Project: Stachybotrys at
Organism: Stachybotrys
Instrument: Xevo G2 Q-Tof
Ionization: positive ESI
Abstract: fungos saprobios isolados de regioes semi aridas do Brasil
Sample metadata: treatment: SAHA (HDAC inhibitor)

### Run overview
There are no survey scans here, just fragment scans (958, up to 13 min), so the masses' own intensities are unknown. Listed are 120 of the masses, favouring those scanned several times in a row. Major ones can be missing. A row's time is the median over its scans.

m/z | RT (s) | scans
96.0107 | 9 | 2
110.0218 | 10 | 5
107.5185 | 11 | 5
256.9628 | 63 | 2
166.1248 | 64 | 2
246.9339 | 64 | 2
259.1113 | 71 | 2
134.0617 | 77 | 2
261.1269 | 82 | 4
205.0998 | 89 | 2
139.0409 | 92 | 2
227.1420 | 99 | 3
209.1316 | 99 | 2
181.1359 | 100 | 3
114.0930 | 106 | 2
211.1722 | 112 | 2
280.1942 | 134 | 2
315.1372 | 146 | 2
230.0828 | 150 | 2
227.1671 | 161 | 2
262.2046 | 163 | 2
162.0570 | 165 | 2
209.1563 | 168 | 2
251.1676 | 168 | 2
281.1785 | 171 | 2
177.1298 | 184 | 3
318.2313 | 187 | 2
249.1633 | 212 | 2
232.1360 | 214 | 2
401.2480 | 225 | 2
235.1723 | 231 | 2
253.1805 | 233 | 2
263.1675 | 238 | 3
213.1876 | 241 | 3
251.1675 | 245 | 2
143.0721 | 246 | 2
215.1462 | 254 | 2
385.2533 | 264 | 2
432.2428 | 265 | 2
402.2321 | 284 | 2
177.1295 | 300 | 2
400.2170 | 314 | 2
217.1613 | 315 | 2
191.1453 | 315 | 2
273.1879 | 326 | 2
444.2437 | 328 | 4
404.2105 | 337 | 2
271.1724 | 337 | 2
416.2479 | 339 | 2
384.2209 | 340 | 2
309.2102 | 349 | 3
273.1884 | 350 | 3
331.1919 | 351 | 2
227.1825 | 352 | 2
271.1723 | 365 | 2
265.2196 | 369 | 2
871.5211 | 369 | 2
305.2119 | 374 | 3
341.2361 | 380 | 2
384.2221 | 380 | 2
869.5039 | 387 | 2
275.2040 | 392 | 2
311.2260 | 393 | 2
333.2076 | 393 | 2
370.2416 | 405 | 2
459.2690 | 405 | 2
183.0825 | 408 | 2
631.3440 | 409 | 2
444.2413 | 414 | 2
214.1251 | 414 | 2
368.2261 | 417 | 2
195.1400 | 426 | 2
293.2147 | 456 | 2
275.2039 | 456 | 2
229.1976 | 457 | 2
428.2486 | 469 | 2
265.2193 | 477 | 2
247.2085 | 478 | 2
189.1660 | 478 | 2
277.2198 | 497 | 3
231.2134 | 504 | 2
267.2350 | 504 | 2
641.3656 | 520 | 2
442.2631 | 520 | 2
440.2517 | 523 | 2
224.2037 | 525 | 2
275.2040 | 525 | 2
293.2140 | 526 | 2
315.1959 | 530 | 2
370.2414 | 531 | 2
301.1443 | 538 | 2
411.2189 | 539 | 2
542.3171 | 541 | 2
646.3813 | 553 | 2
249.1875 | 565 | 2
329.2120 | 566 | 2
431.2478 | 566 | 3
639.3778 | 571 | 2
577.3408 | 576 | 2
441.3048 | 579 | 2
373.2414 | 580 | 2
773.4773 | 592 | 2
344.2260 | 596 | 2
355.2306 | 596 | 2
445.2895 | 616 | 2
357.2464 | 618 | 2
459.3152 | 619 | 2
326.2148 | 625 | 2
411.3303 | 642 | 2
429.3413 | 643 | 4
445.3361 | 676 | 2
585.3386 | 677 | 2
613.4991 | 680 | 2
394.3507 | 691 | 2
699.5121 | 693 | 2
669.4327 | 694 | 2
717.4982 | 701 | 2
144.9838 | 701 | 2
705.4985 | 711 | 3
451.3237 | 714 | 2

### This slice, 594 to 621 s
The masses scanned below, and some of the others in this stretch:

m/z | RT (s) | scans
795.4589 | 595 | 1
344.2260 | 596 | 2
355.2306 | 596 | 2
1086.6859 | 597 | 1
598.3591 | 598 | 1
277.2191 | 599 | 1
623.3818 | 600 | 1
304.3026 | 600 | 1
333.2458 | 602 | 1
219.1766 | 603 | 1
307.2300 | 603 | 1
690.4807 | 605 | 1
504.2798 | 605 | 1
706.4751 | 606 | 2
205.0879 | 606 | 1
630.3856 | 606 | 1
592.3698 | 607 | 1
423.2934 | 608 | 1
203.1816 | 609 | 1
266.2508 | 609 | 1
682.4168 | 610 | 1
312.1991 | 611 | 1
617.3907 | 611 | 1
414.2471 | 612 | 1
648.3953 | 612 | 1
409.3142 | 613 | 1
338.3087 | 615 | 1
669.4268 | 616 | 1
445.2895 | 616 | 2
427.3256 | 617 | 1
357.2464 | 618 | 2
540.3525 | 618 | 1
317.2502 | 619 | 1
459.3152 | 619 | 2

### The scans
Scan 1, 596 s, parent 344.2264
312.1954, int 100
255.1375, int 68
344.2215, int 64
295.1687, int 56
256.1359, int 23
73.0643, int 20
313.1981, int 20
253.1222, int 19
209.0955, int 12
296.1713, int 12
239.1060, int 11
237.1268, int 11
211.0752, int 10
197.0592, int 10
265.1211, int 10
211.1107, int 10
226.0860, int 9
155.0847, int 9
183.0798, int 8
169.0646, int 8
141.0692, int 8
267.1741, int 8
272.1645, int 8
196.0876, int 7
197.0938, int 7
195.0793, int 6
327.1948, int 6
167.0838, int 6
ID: Likely formula C21H29NO3 ([M+H]+, ion C21H30NO3+). (p = 0.90).
Peaks:
73.0643 C4H9O+
141.0692 C11H9+
155.0847 C12H11+
169.0646 C12H9O+
183.0798 C13H11O+
211.1107 C15H15O+
255.1375 C17H19O2+
267.1741 C19H23O+
272.1645 C17H22NO2+
295.1687 C20H23O2+
312.1954 C20H26NO2+
327.1948 C21H27O3+
344.2215 C21H30NO3+ (precursor)

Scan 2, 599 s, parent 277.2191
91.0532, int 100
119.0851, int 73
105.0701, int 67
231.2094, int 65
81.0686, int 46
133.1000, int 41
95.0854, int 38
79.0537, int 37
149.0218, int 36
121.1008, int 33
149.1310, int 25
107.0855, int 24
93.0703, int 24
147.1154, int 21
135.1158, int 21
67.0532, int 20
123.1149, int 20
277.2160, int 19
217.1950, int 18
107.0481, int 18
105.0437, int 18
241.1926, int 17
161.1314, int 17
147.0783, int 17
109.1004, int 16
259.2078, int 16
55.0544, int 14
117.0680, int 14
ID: Ion formula C18H29O2+; adduct and structure open. (p = 1.00).
Peaks:
55.0544 C4H7+
67.0532 C5H7+
79.0537 C6H7+
91.0532 C7H7+
93.0703 C7H9+
95.0854 C7H11+
105.0701 C8H9+
107.0481 C7H7O+
107.0855 C8H11+
109.1004 C8H13+
119.0851 C9H11+
135.1158 C10H15+
147.1154 C11H15+
161.1314 C12H17+
217.1950 C16H25+
231.2094 C17H27+
277.2160 C18H29O2+ (precursor)

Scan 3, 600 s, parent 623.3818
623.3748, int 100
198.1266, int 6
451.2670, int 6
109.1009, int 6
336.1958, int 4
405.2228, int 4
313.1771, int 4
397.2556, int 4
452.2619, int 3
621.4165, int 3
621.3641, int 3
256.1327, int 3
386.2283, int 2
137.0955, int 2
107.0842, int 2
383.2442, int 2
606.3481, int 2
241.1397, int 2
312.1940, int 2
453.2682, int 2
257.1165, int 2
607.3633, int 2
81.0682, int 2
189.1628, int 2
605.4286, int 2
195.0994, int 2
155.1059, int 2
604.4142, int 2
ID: Losses from the precursor: NH3 to 606.3481. By mass alone: 109.1009 C8H13+.

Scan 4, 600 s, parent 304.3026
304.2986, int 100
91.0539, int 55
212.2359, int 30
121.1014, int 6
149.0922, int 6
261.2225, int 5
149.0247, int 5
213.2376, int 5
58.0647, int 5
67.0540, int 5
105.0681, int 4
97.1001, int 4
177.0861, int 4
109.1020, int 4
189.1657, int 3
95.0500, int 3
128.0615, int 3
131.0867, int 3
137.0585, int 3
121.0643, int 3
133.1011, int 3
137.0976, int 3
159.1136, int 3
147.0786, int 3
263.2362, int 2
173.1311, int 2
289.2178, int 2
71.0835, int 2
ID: Ion formula C21H38N+; adduct and structure open. (p = 1.00).
Peaks:
58.0647 C3H8N+
67.0540 C5H7+
91.0539 C7H7+
97.1001 C7H13+
109.1020 C8H13+
212.2359 C14H30N+
304.2986 C21H38N+ (precursor)

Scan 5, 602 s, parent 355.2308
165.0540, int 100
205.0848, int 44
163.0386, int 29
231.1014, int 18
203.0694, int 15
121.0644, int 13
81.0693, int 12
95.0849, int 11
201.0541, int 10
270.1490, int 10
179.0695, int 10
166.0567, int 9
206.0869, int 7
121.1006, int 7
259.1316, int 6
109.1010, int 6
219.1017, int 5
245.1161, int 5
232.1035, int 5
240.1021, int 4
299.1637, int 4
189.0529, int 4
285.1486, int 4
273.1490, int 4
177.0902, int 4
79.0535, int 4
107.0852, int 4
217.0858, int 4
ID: [M+H]+ of C23H30O3; probably CC(C)=CCCC(C)=CCCC1(C)C=Cc2c(O)cc(C)c(C=O)c2O1 or a near isomer. (p = 0.74).
Peaks:
81.0693 C6H9+
95.0849 C7H11+
109.1010 C8H13+
121.0644 C8H9O+
163.0386 C9H7O3+
165.0540 C9H9O3+
179.0695 C10H11O3+
189.0529 C11H9O3+
201.0541 C12H9O3+
203.0694 C12H11O3+
205.0848 C12H13O3+
219.1017 C13H15O3+
231.1014 C14H15O3+
245.1161 C15H17O3+
259.1316 C16H19O3+
299.1637 C19H23O3+

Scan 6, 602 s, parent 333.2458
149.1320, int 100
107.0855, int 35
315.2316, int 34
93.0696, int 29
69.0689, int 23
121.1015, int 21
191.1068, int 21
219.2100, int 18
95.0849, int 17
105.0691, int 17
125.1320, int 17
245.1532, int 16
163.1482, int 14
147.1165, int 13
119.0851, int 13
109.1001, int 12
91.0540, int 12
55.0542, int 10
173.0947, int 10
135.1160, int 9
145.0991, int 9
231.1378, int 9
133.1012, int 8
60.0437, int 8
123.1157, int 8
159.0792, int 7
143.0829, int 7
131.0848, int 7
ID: Ion formula C21H33O3+; adduct and structure open. (p = 1.00).
Peaks:
55.0542 C4H7+
69.0689 C5H9+
91.0540 C7H7+
93.0696 C7H9+
95.0849 C7H11+
105.0691 C8H9+
107.0855 C8H11+
109.1001 C8H13+
119.0851 C9H11+
123.1157 C9H15+
125.1320 C9H17+
131.0848 C10H11+
135.1160 C10H15+
147.1165 C11H15+
149.1320 C11H17+
159.0792 C11H11O+
163.1482 C12H19+
173.0947 C12H13O+
191.1068 C12H15O2+
219.2100 C16H27+
231.1378 C15H19O2+
245.1532 C16H21O2+
315.2316 C21H31O2+
Structure candidates for C21H32O3 [M+H]+, most likely first:
0.32 Demethylincisterol A3, CC(C)C(C)C=CC(C)C1CCC2C3=CC(=O)OC3(O)CCC21C
0.05 Fusariumin C, CCC(C)C(C)C=CC(C)C1CCC2=C(C(=O)O)C(=O)CCC21C
0.63 other

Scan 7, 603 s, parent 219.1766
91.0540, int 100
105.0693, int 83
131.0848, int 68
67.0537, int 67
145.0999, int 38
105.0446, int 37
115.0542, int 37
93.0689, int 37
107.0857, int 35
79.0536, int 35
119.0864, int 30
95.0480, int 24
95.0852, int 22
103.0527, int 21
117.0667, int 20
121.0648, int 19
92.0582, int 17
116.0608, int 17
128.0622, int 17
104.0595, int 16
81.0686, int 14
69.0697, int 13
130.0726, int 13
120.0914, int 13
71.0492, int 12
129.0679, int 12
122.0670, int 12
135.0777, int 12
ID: Ion formula C15H23O+; adduct and structure open. (p = 1.00).
Peaks:
67.0537 C5H7+
69.0697 C5H9+
71.0492 C4H7O+
79.0536 C6H7+
81.0686 C6H9+
91.0540 C7H7+
93.0689 C7H9+
95.0480 C6H7O+
95.0852 C7H11+
105.0693 C8H9+
107.0857 C8H11+
115.0542 C9H7+
116.0608 C9H8+•
119.0864 C9H11+
121.0648 C8H9O+
131.0848 C10H11+
145.0999 C11H13+

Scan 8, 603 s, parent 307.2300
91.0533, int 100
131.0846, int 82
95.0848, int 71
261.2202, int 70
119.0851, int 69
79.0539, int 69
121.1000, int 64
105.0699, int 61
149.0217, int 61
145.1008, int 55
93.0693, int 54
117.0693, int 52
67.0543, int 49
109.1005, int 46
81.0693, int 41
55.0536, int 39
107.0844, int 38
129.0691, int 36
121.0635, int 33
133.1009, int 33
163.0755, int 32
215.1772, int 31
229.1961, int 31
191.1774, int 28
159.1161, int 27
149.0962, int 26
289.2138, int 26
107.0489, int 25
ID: Ion formula C19H31O3+; adduct and structure open. (p = 1.00).
Peaks:
55.0536 C4H7+
67.0543 C5H7+
79.0539 C6H7+
81.0693 C6H9+
91.0533 C7H7+
93.0693 C7H9+
95.0848 C7H11+
105.0699 C8H9+
107.0489 C7H7O+
107.0844 C8H11+
109.1005 C8H13+
117.0693 C9H9+
119.0851 C9H11+
121.0635 C8H9O+
129.0691 C10H9+
131.0846 C10H11+
145.1008 C11H13+
149.0962 C10H13O+
159.1161 C12H15+
163.0755 C10H11O2+
229.1961 C17H25+
261.2202 C18H29O+
289.2138 C19H29O2+
Structure candidates for C19H30O3 [M+H]+, most likely first:
0.17 Oxandrolone, CC12COC(=O)CC1CCC1C2CCC2(C)C1CCC2(C)O
0.10 CCCCC=CC(CC)CC1C=C(CC)C(=CC(=O)OC)O1
0.73 other

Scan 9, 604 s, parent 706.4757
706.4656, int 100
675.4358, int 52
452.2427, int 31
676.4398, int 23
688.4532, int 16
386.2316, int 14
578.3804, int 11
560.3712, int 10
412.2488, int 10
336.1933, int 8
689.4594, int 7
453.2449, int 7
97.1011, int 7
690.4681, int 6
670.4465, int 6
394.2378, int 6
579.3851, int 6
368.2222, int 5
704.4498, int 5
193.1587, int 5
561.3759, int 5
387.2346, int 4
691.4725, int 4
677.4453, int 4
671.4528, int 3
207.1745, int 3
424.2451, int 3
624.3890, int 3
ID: Losses from the precursor: 2 H2O to 670.4465. By mass alone: 97.1011 C7H13+.

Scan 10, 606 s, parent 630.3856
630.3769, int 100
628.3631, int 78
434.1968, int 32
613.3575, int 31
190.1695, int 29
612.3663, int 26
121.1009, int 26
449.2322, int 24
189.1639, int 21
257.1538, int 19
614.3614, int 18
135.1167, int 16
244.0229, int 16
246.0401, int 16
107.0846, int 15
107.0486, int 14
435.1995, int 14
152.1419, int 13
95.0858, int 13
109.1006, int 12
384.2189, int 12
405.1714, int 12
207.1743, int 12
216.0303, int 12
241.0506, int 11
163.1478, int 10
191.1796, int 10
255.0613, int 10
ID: Losses from the precursor: H2O to 612.3663. By mass alone: 163.1478 C12H19+, 135.1167 C10H15+, 109.1006 C8H13+, 107.0846 C8H11+, 95.0858 C7H11+.

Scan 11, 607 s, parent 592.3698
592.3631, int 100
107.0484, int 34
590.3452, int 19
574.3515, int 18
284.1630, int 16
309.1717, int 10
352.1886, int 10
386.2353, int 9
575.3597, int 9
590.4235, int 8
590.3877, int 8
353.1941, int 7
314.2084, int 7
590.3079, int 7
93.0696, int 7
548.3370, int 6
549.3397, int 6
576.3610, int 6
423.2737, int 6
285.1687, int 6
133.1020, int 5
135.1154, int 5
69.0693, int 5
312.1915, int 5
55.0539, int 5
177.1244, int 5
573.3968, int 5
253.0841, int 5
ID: Losses from the precursor: H2O to 574.3515. By mass alone: 93.0696 C7H9+, 69.0693 C5H9+, 55.0539 C4H7+.

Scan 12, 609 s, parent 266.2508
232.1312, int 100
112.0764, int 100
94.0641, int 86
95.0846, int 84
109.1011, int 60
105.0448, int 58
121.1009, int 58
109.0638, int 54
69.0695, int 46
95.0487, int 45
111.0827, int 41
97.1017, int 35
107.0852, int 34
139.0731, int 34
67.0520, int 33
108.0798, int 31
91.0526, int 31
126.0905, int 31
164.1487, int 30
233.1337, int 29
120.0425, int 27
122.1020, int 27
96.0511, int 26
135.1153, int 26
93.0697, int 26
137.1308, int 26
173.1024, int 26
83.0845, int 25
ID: Not annotated.

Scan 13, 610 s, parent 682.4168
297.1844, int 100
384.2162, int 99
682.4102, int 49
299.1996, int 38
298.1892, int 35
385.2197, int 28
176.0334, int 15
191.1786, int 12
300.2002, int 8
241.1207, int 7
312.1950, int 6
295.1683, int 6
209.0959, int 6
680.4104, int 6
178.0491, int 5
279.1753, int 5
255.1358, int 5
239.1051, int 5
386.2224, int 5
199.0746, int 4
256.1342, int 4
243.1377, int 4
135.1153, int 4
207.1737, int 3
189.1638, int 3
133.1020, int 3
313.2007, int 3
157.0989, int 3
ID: Tentative formulas, best first: C36H61NO9P+, score 0.12.

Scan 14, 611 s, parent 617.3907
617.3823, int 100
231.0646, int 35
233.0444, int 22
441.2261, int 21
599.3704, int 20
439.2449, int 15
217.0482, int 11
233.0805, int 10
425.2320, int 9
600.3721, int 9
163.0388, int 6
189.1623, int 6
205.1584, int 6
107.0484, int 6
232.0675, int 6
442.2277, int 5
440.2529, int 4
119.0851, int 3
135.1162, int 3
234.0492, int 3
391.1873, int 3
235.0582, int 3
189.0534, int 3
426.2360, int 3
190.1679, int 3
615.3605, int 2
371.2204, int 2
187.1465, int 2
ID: Losses from the precursor: H2O to 599.3704. By mass alone: 135.1162 C10H15+, 119.0851 C9H11+.

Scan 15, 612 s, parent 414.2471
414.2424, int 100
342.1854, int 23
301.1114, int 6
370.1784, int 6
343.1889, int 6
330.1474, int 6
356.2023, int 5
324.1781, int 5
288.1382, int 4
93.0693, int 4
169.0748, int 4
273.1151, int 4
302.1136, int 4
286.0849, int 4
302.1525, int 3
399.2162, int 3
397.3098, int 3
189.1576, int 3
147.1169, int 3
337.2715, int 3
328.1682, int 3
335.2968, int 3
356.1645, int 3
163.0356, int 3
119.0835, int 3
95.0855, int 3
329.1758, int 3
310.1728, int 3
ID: By mass alone: 147.1169 C11H15+, 95.0855 C7H11+, 93.0693 C7H9+.

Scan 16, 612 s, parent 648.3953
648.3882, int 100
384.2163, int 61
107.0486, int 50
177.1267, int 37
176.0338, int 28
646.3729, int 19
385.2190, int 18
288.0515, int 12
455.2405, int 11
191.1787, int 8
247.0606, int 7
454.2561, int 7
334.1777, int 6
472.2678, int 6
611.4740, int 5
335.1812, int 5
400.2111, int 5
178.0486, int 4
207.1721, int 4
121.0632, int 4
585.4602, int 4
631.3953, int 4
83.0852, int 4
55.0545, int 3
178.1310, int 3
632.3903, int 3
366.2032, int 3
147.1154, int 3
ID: By mass alone: 83.0852 C6H11+, 55.0545 C4H7+.

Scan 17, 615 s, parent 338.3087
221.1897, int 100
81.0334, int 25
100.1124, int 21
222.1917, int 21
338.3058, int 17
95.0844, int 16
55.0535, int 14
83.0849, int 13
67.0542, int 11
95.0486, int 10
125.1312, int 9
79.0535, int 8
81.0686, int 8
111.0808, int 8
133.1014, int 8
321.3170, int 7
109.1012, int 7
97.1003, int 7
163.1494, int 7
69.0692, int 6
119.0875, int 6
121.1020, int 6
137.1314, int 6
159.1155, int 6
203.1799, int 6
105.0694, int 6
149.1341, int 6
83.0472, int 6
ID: Tentative composition C21H40NO2+. (p = 0.83).
Peaks:
55.0535 C4H7+
67.0542 C5H7+
69.0692 C5H9+
79.0535 C6H7+
81.0334 C5H5O+
83.0849 C6H11+
95.0486 C6H7O+
95.0844 C7H11+
97.1003 C7H13+
100.1124 C6H14N+
105.0694 C8H9+
109.1012 C8H13+
111.0808 C7H11O+
125.1312 C9H17+
137.1314 C10H17+
159.1155 C12H15+
221.1897 C15H25O+
338.3058 C21H40NO2+ (precursor)

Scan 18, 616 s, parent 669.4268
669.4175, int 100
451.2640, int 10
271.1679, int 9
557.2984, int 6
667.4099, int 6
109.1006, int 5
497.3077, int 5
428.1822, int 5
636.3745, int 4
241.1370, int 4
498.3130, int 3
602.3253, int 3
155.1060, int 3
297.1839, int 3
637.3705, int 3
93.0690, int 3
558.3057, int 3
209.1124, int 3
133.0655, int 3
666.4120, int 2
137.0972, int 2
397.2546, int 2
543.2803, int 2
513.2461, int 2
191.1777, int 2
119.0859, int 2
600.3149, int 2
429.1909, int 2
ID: By mass alone: 119.0859 C9H11+, 109.1006 C8H13+, 93.0690 C7H9+.

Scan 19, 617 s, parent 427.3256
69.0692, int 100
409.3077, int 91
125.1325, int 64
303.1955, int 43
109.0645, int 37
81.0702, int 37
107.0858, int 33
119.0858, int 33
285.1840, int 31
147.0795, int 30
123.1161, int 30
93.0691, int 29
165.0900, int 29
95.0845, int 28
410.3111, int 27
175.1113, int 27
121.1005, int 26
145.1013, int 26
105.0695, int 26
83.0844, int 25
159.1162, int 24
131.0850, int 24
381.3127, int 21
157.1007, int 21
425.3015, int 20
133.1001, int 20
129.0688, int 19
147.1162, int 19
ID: Likely formula C28H42O3 ([M+H]+, ion C28H43O3+). (p = 0.76). Class: Steroids and steroid derivatives.
Peaks:
69.0692 C5H9+
81.0702 C6H9+
83.0844 C6H11+
93.0691 C7H9+
95.0845 C7H11+
105.0695 C8H9+
107.0858 C8H11+
109.0645 C7H9O+
119.0858 C9H11+
123.1161 C9H15+
125.1325 C9H17+
129.0688 C10H9+
131.0850 C10H11+
145.1013 C11H13+
147.0795 C10H11O+
147.1162 C11H15+
157.1007 C12H13+
159.1162 C12H15+
165.0900 C10H13O2+
175.1113 C12H15O+
285.1840 C19H25O2+
303.1955 C19H27O3+
381.3127 C27H41O+
409.3077 C28H41O2+
Structure candidates for C28H42O3 [M+H]+, most likely first:
0.07 5,8-Epidioxyergosta-6,9(11),22-trien-3-ol, CC(C)C(C)C=CC(C)C1CCC2C34C=CC5(CC(O)CCC5(C)C3=CCC12C)OO4
0.06 CC(C)C(C)C=CC(C)C1CCC2C3C(=O)C4OC45CC(O)CCC5(C)C3=CCC12C
0.87 other

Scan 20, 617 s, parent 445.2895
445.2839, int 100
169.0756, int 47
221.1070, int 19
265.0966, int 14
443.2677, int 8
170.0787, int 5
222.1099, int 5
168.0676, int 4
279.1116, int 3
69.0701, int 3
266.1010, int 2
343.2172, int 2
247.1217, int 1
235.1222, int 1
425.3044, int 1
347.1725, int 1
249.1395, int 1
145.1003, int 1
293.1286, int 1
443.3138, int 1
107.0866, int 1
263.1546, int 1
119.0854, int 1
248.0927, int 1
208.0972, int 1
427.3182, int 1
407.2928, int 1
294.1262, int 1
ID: By mass alone: 69.0701 C5H9+. Tentative formulas, best first: C29H37N2O2+, score 0.37.

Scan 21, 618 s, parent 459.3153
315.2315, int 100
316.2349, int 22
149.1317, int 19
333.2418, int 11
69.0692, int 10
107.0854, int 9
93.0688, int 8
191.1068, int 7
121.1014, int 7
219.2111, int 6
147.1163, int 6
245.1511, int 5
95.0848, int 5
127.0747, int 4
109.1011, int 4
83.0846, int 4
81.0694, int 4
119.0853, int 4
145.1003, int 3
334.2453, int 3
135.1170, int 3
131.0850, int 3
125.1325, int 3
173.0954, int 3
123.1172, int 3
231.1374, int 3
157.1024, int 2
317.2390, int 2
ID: Likely formula C28H42O5 ([M+H]+, ion C28H43O5+). (p = 0.85).
Peaks:
69.0692 C5H9+
83.0846 C6H11+
93.0688 C7H9+
95.0848 C7H11+
107.0854 C8H11+
109.1011 C8H13+
127.0747 C7H11O2+
147.1163 C11H15+
149.1317 C11H17+
191.1068 C12H15O2+
219.2111 C16H27+
315.2315 C21H31O2+
333.2418 C21H33O3+
Structure candidates for C28H42O5 [M+H]+, most likely first:
0.36 Chaxine B, CC(C)C(C)C=CC(C)C1CCC2C(=CC(=O)OC3(C)CCC(O)CC3=O)C(=O)CCC21C
0.13 CC(C)C(C)C=CC(C)C1CCC2C(=CC(=O)OC3CCC(C)(O)C(=O)C3)C(=O)CCC21C
0.51 other

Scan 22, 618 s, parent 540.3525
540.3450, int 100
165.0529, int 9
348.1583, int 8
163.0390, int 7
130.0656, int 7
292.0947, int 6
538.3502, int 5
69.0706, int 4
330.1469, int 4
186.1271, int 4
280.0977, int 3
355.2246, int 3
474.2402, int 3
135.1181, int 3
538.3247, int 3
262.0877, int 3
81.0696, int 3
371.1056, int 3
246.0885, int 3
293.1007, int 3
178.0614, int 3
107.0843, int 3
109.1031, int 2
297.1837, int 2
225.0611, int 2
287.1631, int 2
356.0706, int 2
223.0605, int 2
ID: By mass alone: 130.0656 C9H8N+, 81.0696 C6H9+, 69.0706 C5H9+. Possible markers: 130.0656 (indole methylene).

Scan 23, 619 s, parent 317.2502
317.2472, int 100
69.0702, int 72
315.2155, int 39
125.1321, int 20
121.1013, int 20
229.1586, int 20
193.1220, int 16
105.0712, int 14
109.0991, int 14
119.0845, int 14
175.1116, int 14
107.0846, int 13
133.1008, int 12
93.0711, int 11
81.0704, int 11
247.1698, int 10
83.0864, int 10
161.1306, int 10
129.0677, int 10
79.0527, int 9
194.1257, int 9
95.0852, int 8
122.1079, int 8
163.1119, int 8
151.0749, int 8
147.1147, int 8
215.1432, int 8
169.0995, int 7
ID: Likely formula C21H32O2 ([M+H]+, ion C21H33O2+). (p = 0.91).
Peaks:
69.0702 C5H9+
81.0704 C6H9+
83.0864 C6H11+
95.0852 C7H11+
107.0846 C8H11+
119.0845 C9H11+
125.1321 C9H17+
151.0749 C9H11O2+
163.1119 C11H15O+
175.1116 C12H15O+
193.1220 C12H17O2+
215.1432 C15H19O+
229.1586 C16H21O+
247.1698 C16H23O2+
317.2472 C21H33O2+ (precursor)
Structure candidates for C21H32O2 [M+H]+, most likely first:
0.07 CC(C)C(C)C=CC(C)C1CCC2C3=CC(=O)OC3CCC21C (in silico)
0.05 CC1(C)CCCC2(C)C1CCC1(C)C3CC(=O)OCC3=CCC12
0.88 other

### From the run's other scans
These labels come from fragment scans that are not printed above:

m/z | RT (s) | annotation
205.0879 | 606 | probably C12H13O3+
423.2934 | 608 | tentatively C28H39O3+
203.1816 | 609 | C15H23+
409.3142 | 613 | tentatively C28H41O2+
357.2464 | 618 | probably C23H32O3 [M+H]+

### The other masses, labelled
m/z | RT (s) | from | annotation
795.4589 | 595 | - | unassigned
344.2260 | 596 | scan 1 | probably C21H29NO3 [M+H]+
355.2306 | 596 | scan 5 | likely CC(C)=CCCC(C)=CCCC1(C)C=Cc2c(O)cc(C)c(C=O)c2O1 or an isomer, C23H30O3 [M+H]+
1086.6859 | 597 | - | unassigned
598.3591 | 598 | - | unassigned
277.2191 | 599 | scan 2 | C18H29O2+
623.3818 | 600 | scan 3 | unassigned
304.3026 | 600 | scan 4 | C21H38N+
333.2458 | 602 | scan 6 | C21H33O3+
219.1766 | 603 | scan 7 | C15H23O+
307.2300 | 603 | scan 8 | C19H31O3+
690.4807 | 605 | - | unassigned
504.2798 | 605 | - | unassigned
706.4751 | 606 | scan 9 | unassigned
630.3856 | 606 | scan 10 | unassigned
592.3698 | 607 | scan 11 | unassigned
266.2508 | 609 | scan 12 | unassigned
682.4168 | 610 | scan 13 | unassigned
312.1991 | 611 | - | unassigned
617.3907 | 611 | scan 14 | unassigned
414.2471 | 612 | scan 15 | unassigned
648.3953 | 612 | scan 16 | unassigned
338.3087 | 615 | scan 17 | tentatively C21H40NO2+
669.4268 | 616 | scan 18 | unassigned
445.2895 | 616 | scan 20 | unassigned
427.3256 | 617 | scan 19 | probably C28H42O3 [M+H]+
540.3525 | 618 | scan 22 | unassigned
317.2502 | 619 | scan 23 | probably C21H32O2 [M+H]+
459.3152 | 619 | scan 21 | probably C28H42O5 [M+H]+